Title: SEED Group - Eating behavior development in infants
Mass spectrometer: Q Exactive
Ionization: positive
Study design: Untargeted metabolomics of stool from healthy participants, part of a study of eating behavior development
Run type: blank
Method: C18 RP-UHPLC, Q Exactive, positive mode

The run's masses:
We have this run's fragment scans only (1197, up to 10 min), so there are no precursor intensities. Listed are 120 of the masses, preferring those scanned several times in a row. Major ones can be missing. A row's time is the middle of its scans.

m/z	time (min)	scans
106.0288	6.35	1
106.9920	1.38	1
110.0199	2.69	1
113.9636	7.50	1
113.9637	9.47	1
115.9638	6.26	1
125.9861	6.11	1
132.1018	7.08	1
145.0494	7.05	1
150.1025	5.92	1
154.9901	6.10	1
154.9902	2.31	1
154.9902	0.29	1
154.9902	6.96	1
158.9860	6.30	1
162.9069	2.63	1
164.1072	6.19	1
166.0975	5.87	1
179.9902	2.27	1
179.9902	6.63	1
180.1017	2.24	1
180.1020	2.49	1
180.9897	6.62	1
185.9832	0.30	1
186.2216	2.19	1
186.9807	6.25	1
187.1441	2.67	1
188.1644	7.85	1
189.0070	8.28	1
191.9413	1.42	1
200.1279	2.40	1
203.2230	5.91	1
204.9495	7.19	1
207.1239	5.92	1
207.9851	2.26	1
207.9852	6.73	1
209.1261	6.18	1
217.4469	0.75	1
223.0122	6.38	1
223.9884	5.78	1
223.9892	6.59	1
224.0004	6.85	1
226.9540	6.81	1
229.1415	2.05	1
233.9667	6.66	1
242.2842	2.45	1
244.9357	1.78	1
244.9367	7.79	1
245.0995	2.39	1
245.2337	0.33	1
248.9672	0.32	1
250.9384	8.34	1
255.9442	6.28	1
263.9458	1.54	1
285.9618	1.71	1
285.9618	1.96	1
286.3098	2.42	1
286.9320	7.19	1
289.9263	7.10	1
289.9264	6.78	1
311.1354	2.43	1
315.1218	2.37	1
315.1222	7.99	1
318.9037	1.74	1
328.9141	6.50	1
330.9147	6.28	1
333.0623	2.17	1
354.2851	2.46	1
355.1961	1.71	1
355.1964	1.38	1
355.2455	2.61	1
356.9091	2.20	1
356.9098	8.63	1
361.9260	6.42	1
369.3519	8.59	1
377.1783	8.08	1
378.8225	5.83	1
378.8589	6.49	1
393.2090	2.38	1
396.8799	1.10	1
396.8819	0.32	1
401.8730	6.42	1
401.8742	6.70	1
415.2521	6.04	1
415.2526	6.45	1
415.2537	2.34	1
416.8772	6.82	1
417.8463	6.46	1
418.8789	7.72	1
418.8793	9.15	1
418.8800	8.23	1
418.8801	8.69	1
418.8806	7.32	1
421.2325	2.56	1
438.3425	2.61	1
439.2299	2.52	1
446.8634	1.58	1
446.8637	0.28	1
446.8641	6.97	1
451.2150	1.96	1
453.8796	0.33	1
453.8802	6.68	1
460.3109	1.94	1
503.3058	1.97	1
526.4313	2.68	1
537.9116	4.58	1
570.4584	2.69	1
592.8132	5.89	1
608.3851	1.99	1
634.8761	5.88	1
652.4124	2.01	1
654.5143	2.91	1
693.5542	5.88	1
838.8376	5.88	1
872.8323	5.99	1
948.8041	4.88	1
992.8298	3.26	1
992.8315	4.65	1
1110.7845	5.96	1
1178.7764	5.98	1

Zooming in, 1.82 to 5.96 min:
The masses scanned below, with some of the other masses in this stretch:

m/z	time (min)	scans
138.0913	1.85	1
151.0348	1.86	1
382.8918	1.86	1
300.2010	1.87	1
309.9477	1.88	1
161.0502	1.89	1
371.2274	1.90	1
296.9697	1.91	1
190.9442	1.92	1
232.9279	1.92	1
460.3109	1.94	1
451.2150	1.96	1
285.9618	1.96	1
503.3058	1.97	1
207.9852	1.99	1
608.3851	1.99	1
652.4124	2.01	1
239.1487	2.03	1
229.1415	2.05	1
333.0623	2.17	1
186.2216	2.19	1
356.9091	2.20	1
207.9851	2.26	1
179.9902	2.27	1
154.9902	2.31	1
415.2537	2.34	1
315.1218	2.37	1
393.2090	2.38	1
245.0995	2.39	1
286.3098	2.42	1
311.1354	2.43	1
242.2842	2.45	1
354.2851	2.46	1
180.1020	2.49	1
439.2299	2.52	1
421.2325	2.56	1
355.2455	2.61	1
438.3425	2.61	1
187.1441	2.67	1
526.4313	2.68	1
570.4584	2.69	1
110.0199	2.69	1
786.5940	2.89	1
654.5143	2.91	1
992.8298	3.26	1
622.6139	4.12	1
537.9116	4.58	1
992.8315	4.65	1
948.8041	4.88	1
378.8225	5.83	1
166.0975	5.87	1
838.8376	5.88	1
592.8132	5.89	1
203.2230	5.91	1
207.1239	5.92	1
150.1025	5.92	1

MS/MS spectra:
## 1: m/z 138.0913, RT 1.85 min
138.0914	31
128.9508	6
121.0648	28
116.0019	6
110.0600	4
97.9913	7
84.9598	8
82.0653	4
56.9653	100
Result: The ion is C8H12NO+. Much of the strong signal is not assigned to this ion.

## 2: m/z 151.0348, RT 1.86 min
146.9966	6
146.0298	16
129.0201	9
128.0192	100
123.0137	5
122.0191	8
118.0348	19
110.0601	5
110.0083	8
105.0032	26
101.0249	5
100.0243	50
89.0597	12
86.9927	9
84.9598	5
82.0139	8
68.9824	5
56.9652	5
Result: Reads as magnesium adduct ion (MgC5H7N2O2+). This scan alone may not settle the call. Confidence 0.76.

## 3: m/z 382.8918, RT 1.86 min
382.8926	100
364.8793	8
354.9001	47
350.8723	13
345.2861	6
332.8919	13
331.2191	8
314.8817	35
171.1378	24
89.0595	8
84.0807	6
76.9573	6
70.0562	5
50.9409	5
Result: Likely inorganic or metal-containing ion. Confidence 0.80.

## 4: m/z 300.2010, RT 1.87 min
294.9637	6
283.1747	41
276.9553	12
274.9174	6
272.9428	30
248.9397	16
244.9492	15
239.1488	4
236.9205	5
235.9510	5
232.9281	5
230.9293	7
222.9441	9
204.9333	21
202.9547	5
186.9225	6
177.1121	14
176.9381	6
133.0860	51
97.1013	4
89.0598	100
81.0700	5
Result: Tentative composition C12H30NO7+. Confidence 0.73.
Fragment ions: 283.1747: C12H27O7+ (loss of NH3); 239.1488: C10H23O6+ (loss of C2H7NO); 133.0860: C6H13O3+; 97.1013: C7H13+; 89.0598: C4H9O2+; 81.0700: C6H9+

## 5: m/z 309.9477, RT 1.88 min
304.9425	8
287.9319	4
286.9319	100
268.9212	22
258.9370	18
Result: Likely inorganic or metal-containing ion. Confidence 0.80.

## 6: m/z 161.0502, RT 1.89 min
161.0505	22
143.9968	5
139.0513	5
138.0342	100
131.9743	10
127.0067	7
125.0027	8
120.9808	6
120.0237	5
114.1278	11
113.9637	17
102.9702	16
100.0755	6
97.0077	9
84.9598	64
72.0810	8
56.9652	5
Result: No annotation.

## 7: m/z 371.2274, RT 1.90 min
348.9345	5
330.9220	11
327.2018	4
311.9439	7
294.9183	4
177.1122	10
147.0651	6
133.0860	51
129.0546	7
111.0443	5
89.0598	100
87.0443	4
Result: Likely Octaethylene glycol, OCCOCCOCCOCCOCCOCCOCCOCCO (C16H34O9, [M+H]+). Confidence 0.89. Class: Organooxygen compounds.
Fragment ions: 327.2018: C14H31O8+ (loss of C2H4O); 177.1122: C8H17O4+ from *CCOCCOCCOCCO; 147.0651: C6H11O4+; 133.0860: C6H13O3+ from *CCOCCOCCO; 129.0546: C6H9O3+; 111.0443: C6H7O2+; 89.0598: C4H9O2+ from *CCOCCO; 87.0443: C4H7O2+
Ranked candidates for C16H34O9 [M+H]+: Octaethylene glycol, OCCOCCOCCOCCOCCOCCOCCOCCO: 0.89; other: 0.11

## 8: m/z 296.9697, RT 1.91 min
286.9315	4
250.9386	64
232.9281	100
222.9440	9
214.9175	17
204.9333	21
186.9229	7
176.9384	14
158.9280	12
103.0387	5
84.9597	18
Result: Likely inorganic or metal-containing ion. Confidence 0.80.

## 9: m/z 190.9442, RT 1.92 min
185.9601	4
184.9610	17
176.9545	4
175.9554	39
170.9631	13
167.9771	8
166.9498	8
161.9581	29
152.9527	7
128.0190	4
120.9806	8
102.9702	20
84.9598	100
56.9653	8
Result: Likely inorganic or metal-containing ion. Confidence 0.80.

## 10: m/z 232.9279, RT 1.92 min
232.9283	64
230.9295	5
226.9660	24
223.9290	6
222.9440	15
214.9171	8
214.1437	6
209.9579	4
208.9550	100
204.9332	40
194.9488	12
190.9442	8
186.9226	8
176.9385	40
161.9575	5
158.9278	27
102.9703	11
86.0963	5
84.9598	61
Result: Likely inorganic or metal-containing ion. Confidence 0.80.

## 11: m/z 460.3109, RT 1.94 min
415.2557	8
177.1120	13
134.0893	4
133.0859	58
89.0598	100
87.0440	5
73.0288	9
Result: Likely formula C20H42O10 ([M+NH4]+, ion C20H46NO10+). Confidence 0.89.
Fragment ions: 415.2557: C18H39O10+ (loss of C2H7N); 177.1120: C8H17O4+; 133.0859: C6H13O3+; 89.0598: C4H9O2+; 87.0440: C4H7O2+; 73.0288: C3H5O2+
Ranked candidates for C20H42O10 [M+NH4]+: PEG-10EO, CCOCCOCCOCCOCCOCCOCCOCCOCCOCCO: 0.33; other: 0.67

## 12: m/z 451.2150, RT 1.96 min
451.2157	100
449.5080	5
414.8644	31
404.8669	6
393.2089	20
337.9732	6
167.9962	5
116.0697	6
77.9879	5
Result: The ion is C19H32N4NaO7+. This ion alone may not settle the call.

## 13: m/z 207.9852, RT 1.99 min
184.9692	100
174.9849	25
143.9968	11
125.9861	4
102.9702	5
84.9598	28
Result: Likely inorganic or metal-containing ion. Confidence 0.80.

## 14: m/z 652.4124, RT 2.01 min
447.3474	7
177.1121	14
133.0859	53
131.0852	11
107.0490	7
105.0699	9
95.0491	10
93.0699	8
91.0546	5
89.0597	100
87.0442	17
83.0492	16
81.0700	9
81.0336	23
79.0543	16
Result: [M+NH4]+ of C28H58O15; probably HO-PEG14-OH, OCCOCCOCCOCCOCCOCCOCCOCCOCCOCCOCCOCCOCCOCCO or a near isomer. Confidence 0.76.
Fragment ions: 177.1121: C8H17O4+; 133.0859: C6H13O3+; 131.0852: C10H11+; 107.0490: C7H7O+; 105.0699: C8H9+; 95.0491: C6H7O+; 93.0699: C7H9+; 91.0546: C7H7+; 89.0597: C4H9O2+; 87.0442: C4H7O2+; 83.0492: C5H7O+; 81.0700: C6H9+; 81.0336: C5H5O+; 79.0543: C6H7+
Ranked candidates for C28H58O15 [M+NH4]+: HO-PEG14-OH, OCCOCCOCCOCCOCCOCCOCCOCCOCCOCCOCCOCCOCCOCCO: 0.37; other: 0.63

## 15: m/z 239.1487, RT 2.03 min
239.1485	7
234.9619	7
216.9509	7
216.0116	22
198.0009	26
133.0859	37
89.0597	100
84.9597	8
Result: Likely pentaethylene glycol, OCCOCCOCCOCCOCCO (C10H22O6, [M+H]+). This scan alone may not settle the call. Confidence 0.81.
Fragment ions: 239.1485: C10H23O6+ (precursor); 133.0859: C6H13O3+ from *CCOCCOCCO; 89.0597: C4H9O2+ from *CCOCCO
Ranked candidates for C10H22O6 [M+H]+: pentaethylene glycol, OCCOCCOCCOCCOCCO: 0.81; other: 0.19

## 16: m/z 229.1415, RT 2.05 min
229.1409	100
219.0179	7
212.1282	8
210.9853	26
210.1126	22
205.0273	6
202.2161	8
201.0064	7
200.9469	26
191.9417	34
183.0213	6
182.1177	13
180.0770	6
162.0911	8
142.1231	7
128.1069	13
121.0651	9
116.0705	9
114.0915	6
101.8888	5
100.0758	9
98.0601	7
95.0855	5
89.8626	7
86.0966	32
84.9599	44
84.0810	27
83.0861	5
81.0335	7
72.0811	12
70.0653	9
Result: Tentative composition C15H18NO+. The selected precursor is its M+1 isotope peak.

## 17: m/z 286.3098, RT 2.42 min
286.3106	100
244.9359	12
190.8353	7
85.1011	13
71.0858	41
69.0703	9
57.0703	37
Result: The ion is C18H40NO+. Confidence 1.00.
Fragment ions: 286.3106: C18H40NO+ (precursor); 85.1011: C6H13+; 71.0858: C5H11+; 69.0703: C5H9+; 57.0703: C4H9+

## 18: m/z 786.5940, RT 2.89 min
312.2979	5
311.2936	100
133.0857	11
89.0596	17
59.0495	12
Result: Likely formula C40H80O13 ([M+NH4]+, ion C40H84NO13+). Confidence 0.93.
Fragment ions: 311.2936: C20H39O2+; 133.0857: C6H13O3+; 89.0596: C4H9O2+; 59.0495: C3H7O+
Ranked candidates for C40H80O13 [M+NH4]+: CCCCCCCCCCCCCCCCCC(=O)OCCOCCOCCOCCOCCOCCOCCOCCOCCOCCOCCO: 0.54; other: 0.46

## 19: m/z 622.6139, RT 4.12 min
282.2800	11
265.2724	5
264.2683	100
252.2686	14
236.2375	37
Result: Level 3: Cer 40:1;O2 | C40H79NO3 | [M+H]+.
Fragment ions: 282.2800: C18H36NO+; 264.2683: C18H34N+; 252.2686: C17H34N+; 236.2375: C16H30N+

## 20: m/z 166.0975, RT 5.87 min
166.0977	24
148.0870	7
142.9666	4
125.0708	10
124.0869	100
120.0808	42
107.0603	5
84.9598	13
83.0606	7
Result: The ion is C8H12N3O+. Confidence 0.99.
Fragment ions: 166.0977: C8H12N3O+ (precursor); 148.0870: C8H10N3+ (loss of H2O); 125.0708: C6H9N2O+ (loss of C2H3N); 124.0869: C6H10N3+ (loss of C2H2O); 107.0603: C6H7N2+ (loss of C2H5NO); 83.0606: C4H7N2+ (loss of C4H5NO)

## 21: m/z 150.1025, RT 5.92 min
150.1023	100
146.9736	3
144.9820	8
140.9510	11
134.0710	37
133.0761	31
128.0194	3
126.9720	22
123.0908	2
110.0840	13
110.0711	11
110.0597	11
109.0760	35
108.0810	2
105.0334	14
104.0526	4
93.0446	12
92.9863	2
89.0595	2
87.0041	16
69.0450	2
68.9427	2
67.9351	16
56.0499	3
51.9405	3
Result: The ion is C8H12N3+. Confidence 0.95.
Fragment ions: 150.1023: C8H12N3+ (precursor); 134.0710: C7H8N3+ (loss of CH4); 133.0761: C8H9N2+ (loss of NH3); 123.0908: C7H11N2+ (loss of HCN); 110.0711: C5H8N3+ (loss of C3H4); 109.0760: C6H9N2+ (loss of C2H3N); 108.0810: C7H10N+ (loss of CH2N2); 93.0446: C5H5N2+ (loss of C3H7N); 69.0450: C3H5N2+ (loss of C5H7N); 56.0499: C3H6N+ (loss of C5H6N2)

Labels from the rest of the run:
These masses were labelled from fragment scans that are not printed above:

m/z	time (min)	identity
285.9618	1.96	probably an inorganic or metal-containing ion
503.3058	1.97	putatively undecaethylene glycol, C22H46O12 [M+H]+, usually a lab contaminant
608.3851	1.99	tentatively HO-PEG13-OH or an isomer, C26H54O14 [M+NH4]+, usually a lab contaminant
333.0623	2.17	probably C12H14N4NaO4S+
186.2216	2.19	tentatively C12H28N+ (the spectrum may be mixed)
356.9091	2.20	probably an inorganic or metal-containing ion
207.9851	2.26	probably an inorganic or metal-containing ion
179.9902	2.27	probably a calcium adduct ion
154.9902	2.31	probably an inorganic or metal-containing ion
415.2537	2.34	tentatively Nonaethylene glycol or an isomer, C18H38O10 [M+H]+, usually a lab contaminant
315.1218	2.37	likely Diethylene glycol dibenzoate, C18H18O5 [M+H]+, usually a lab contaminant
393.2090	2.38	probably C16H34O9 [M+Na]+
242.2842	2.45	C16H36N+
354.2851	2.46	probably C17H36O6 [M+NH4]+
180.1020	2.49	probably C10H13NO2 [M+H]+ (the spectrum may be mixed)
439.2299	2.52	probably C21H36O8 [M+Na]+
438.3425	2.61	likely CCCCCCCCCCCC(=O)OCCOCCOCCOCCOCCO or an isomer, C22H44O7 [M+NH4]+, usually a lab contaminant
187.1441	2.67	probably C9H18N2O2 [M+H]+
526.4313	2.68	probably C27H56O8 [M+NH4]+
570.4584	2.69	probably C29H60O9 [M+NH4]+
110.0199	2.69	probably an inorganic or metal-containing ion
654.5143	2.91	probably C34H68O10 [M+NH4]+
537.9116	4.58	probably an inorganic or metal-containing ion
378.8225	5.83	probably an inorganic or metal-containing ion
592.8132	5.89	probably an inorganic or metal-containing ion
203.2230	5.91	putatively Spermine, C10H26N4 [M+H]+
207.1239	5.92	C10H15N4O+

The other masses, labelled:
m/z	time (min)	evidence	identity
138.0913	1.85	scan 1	probably C8H12NO+ (the spectrum may be mixed)
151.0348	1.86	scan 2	probably a magnesium adduct ion
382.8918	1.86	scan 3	probably an inorganic or metal-containing ion
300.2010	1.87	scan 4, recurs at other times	tentatively C12H30NO7+ (perhaps background, or a peak's tail)
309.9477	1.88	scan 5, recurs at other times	probably an inorganic or metal-containing ion (perhaps background, or a peak's tail)
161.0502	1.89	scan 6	unknown
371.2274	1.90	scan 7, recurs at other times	likely Octaethylene glycol, C16H34O9 [M+H]+, usually a lab contaminant (perhaps background, or a peak's tail)
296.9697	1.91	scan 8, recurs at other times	probably an inorganic or metal-containing ion (perhaps background, or a peak's tail)
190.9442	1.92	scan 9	probably an inorganic or metal-containing ion
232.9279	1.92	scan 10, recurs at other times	probably an inorganic or metal-containing ion (perhaps background, or a peak's tail)
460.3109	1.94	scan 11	probably C20H42O10 [M+NH4]+
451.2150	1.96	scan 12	probably C19H32N4NaO7+
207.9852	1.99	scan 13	probably an inorganic or metal-containing ion
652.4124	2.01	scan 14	likely HO-PEG14-OH or an isomer, C28H58O15 [M+NH4]+, usually a lab contaminant
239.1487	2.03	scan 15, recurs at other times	likely pentaethylene glycol, C10H22O6 [M+H]+, usually a lab contaminant (perhaps background, or a peak's tail)
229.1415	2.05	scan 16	perhaps an isotope peak of C15H18NO+
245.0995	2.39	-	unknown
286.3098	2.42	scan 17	C18H40NO+
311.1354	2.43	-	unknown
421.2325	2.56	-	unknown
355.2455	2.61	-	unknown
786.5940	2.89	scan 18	probably C40H80O13 [M+NH4]+
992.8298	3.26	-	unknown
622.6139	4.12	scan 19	Cer 40:1;O2, C40H79NO3 [M+H]+
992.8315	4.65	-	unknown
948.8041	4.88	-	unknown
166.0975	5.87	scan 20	C8H12N3O+
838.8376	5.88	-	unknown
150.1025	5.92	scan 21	C8H12N3+